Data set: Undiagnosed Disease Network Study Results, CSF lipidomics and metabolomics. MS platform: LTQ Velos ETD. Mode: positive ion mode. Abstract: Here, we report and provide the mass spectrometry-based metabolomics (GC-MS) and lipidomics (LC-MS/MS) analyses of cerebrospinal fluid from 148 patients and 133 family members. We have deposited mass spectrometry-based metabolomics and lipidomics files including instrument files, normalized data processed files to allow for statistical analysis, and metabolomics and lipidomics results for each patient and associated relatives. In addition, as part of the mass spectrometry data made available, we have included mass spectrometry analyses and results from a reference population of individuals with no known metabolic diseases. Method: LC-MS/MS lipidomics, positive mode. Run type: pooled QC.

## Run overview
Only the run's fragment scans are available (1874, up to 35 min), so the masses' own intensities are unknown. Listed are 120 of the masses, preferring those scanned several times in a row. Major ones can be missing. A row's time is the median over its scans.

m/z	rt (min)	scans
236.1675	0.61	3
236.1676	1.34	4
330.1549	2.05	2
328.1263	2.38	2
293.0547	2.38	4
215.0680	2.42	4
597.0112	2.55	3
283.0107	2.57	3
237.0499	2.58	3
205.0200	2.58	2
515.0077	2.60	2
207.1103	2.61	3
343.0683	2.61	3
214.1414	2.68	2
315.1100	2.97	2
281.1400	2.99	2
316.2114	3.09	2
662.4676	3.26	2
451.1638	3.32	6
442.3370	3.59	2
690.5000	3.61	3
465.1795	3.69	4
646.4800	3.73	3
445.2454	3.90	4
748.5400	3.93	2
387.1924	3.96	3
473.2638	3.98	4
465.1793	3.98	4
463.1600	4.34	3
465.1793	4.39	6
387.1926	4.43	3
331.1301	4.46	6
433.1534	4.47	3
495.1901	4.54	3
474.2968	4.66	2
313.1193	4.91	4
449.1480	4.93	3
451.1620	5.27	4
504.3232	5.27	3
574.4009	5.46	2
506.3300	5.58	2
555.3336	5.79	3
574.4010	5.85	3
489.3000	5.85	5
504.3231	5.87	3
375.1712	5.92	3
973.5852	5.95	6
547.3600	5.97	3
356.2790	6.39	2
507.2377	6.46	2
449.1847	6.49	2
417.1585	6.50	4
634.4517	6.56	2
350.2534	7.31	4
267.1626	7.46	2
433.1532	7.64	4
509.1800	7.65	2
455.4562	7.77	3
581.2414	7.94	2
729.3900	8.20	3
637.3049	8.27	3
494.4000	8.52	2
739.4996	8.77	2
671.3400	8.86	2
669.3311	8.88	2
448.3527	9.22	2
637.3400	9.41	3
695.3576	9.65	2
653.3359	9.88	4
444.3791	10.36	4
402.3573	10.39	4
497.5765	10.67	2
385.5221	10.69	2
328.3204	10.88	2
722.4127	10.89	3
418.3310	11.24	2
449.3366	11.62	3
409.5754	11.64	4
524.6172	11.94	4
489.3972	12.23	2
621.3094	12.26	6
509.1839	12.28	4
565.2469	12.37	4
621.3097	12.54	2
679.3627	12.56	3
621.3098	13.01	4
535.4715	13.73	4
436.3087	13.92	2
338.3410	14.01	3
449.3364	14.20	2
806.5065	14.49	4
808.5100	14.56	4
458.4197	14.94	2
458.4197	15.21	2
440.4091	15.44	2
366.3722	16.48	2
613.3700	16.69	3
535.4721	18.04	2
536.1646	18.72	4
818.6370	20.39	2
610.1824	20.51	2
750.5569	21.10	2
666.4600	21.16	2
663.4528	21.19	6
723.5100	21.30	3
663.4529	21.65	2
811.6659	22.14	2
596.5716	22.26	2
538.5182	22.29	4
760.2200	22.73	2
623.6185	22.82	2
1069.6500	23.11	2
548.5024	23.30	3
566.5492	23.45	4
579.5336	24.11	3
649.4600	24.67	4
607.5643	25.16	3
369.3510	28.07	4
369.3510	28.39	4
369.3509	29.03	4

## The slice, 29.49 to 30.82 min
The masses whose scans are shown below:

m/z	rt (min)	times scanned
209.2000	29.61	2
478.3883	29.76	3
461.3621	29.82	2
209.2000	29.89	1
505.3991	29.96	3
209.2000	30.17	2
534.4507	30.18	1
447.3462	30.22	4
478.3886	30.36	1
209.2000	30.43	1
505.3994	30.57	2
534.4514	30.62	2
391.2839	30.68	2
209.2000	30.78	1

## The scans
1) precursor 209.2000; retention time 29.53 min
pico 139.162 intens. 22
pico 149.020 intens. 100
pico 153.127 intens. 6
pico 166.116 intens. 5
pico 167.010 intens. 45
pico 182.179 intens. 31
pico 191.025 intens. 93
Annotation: Tentative composition C13H25N2+. This scan alone may not settle the call. Some main peaks are unassigned, so the spectrum may be mixed.

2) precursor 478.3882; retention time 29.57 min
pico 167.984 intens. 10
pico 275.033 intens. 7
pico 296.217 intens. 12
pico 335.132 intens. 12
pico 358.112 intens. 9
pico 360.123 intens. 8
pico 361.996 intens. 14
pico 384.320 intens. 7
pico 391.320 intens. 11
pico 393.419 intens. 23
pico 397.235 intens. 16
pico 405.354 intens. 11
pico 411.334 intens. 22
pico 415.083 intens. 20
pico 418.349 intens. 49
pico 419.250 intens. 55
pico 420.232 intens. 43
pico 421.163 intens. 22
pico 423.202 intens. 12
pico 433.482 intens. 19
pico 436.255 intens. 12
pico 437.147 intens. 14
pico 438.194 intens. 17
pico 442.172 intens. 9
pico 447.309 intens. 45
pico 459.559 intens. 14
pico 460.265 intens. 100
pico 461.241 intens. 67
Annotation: Tentative composition C29H52NO4+. This scan alone may not settle the call. Some main peaks are unassigned, so the spectrum may be mixed.

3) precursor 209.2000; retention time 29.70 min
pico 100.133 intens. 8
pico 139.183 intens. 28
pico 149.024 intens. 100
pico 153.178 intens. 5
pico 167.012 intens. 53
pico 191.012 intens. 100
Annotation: Tentative composition C13H25N2+. This scan alone may not settle the call. Some main peaks are unassigned, so the spectrum may be mixed.

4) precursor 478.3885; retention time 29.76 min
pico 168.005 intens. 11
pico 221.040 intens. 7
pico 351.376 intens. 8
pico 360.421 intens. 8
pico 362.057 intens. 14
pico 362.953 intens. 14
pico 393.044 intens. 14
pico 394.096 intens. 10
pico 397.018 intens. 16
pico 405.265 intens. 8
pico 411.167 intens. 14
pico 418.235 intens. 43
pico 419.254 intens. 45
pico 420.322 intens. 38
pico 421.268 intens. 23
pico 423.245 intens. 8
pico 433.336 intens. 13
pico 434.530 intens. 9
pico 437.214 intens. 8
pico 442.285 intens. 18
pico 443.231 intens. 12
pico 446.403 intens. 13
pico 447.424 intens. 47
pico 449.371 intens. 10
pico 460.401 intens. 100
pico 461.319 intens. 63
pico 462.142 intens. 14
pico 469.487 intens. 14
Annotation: Tentative composition C29H52NO4+. This scan alone may not settle the call. Some main peaks are unassigned, so the spectrum may be mixed.

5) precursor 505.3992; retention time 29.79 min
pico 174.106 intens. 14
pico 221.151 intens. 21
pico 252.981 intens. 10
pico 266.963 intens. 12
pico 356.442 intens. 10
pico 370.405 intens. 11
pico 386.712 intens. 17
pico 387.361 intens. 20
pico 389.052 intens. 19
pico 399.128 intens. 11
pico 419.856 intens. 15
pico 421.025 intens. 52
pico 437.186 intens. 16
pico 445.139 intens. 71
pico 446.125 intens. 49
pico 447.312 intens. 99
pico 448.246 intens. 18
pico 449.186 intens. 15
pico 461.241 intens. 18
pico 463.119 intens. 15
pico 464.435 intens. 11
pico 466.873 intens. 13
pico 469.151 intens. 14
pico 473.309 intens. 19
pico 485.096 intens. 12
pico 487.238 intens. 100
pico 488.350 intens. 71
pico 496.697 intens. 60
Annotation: Tentative composition C30H53N2O4+. This scan alone may not settle the call. Some main peaks are unassigned, so the spectrum may be mixed.

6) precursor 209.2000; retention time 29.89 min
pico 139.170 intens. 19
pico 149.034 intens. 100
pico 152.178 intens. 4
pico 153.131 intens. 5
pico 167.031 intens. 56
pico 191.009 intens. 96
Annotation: Tentative composition C13H25N2+. This scan alone may not settle the call. Some main peaks are unassigned, so the spectrum may be mixed.

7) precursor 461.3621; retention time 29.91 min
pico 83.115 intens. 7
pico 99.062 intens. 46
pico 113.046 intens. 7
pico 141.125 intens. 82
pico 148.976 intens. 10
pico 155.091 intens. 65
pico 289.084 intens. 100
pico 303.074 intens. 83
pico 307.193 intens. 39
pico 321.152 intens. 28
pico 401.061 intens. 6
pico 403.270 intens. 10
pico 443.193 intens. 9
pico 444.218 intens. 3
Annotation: Tentative composition C29H49O4+. This ion alone may not settle the call. Some main peaks are unassigned, so the spectrum may be mixed.

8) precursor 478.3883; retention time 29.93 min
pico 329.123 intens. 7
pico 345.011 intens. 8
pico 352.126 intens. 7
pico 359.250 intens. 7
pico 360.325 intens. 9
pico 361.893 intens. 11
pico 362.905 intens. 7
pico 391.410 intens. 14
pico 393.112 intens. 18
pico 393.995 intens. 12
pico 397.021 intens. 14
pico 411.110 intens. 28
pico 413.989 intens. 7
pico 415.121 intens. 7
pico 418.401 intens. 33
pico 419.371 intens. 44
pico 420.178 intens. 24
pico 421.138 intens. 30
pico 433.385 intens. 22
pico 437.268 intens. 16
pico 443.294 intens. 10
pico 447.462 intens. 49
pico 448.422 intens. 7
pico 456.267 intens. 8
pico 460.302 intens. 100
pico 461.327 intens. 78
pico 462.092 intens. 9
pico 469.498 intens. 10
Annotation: Tentative composition C29H52NO4+. This scan alone may not settle the call. Some main peaks are unassigned, so the spectrum may be mixed.

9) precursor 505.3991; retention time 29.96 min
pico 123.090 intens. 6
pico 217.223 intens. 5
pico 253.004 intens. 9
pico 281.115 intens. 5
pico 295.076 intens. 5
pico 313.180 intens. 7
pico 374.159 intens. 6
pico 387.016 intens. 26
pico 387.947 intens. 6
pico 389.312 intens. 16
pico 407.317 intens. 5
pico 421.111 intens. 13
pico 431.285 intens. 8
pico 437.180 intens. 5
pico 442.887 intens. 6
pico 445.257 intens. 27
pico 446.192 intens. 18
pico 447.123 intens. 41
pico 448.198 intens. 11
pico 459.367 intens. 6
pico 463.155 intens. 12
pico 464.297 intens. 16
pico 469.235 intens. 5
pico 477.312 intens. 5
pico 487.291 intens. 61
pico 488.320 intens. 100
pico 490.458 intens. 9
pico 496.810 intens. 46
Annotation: Tentative composition C30H53N2O4+. This scan alone may not settle the call. Some main peaks are unassigned, so the spectrum may be mixed.

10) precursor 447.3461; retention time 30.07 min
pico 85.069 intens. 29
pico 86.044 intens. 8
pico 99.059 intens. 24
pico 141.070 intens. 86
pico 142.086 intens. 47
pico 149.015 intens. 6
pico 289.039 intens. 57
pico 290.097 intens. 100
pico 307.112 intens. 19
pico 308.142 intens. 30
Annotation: Tentative composition C28H47O4+. This scan alone may not settle the call. Some main peaks are unassigned, so the spectrum may be mixed.

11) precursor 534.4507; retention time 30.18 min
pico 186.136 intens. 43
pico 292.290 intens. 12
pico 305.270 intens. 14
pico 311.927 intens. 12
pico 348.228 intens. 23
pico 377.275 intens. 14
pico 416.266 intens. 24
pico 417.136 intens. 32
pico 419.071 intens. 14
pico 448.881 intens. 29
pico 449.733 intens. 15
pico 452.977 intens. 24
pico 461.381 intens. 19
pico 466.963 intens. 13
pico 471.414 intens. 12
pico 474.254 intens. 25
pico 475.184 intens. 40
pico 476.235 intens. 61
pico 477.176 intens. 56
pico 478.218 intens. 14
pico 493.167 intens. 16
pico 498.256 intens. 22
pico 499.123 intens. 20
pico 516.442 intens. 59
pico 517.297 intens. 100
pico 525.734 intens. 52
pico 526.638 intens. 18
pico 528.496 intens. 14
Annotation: Tentative composition C33H60NO4+. This scan alone may not settle the call. Some main peaks are unassigned, so the spectrum may be mixed.

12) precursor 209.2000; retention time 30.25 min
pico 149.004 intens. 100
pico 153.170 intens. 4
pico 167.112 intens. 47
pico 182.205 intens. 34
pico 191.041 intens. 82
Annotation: Reads as siloxane background ion. This scan alone may not settle the call. (p = 0.93)

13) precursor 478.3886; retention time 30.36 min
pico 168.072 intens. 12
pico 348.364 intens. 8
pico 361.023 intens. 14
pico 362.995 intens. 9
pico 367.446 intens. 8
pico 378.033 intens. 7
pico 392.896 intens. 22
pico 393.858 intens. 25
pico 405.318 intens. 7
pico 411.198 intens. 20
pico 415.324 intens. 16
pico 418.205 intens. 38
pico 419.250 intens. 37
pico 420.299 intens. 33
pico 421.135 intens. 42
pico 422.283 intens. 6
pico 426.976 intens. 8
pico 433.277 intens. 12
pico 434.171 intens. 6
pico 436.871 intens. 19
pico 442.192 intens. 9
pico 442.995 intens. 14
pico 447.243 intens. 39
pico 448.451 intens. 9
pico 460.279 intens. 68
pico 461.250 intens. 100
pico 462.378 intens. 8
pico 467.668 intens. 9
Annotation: Tentative composition C29H52NO4+. This scan alone may not settle the call. Some main peaks are unassigned, so the spectrum may be mixed.

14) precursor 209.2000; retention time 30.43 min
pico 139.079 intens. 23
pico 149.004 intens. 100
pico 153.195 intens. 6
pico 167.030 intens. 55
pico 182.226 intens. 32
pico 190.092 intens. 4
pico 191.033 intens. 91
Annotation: Reads as siloxane background ion. This scan alone may not settle the call. (p = 0.93)

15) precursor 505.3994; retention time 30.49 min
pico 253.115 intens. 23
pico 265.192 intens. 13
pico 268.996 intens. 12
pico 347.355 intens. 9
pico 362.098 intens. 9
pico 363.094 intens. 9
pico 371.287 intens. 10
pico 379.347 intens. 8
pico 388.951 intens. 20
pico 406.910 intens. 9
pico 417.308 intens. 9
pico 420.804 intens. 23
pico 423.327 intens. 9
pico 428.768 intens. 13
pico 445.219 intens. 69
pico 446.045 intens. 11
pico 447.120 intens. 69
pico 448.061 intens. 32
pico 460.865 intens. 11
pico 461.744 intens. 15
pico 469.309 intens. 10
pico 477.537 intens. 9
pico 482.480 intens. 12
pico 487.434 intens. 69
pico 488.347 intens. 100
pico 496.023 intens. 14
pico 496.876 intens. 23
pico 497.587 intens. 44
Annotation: Tentative composition C30H53N2O4+. This scan alone may not settle the call. Some main peaks are unassigned, so the spectrum may be mixed.

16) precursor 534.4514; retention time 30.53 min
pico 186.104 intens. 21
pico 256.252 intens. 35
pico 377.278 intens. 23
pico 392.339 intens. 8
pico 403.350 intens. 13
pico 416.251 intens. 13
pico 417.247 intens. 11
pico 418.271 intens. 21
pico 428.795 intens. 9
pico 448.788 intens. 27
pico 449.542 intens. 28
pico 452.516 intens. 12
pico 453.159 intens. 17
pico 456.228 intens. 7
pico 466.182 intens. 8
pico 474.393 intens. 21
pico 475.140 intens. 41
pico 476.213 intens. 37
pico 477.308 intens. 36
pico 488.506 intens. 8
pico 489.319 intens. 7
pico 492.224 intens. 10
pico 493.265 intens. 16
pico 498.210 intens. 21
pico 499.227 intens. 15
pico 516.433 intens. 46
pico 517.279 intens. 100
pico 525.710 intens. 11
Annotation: Tentative composition C33H60NO4+. This scan alone may not settle the call.

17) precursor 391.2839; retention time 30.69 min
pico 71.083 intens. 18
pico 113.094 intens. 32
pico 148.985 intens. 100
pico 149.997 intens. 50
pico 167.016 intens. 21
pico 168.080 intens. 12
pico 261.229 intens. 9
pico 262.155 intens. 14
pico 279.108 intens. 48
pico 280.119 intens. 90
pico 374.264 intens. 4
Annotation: Tentative composition C24H39O4+. This scan alone may not settle the call. Some main peaks are unassigned, so the spectrum may be mixed.

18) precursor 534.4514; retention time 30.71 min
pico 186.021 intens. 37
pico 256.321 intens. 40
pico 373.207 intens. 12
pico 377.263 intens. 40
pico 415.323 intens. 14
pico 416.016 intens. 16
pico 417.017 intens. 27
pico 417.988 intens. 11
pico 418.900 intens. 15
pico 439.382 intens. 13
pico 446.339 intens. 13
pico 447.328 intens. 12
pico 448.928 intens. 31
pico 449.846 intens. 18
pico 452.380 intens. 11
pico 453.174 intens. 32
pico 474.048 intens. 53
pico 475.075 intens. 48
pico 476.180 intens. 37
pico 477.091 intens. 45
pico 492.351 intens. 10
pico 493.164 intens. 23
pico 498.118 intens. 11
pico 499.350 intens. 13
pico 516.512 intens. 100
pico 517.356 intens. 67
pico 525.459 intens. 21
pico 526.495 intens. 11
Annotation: Tentative composition C33H60NO4+. This scan alone may not settle the call. Some main peaks are unassigned, so the spectrum may be mixed.

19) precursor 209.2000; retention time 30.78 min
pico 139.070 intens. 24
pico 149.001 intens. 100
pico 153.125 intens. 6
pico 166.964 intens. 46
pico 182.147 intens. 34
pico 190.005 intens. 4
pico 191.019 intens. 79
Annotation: Reads as siloxane background ion. This scan alone may not settle the call. (p = 0.87)

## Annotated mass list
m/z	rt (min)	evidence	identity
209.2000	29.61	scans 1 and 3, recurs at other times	tentatively C13H25N2+ (the spectrum may be mixed) (perhaps background, or a peak's tail)
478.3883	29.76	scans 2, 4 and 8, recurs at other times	tentatively C29H52NO4+ (the spectrum may be mixed) (perhaps background, or a peak's tail)
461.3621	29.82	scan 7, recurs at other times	tentatively C29H49O4+ (the spectrum may be mixed) (perhaps background, or a peak's tail)
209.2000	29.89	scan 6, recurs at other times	tentatively C13H25N2+ (the spectrum may be mixed) (perhaps background, or a peak's tail)
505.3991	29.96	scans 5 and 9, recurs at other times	tentatively C30H53N2O4+ (the spectrum may be mixed) (perhaps background, or a peak's tail)
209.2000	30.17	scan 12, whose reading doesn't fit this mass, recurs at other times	unknown (perhaps background, or a peak's tail)
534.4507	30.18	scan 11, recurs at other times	tentatively C33H60NO4+ (the spectrum may be mixed) (perhaps background, or a peak's tail)
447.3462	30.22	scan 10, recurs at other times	tentatively C28H47O4+ (the spectrum may be mixed) (perhaps background, or a peak's tail)
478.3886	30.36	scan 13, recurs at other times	tentatively C29H52NO4+ (the spectrum may be mixed) (perhaps background, or a peak's tail)
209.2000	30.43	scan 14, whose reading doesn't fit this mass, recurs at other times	unknown (perhaps background, or a peak's tail)
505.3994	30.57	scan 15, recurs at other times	tentatively C30H53N2O4+ (the spectrum may be mixed) (perhaps background, or a peak's tail)
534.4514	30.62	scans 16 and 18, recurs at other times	tentatively C33H60NO4+ (perhaps background, or a peak's tail)
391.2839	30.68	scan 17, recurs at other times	tentatively C24H39O4+ (the spectrum may be mixed) (perhaps background, or a peak's tail)
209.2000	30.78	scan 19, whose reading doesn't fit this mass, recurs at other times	unknown (perhaps background, or a peak's tail)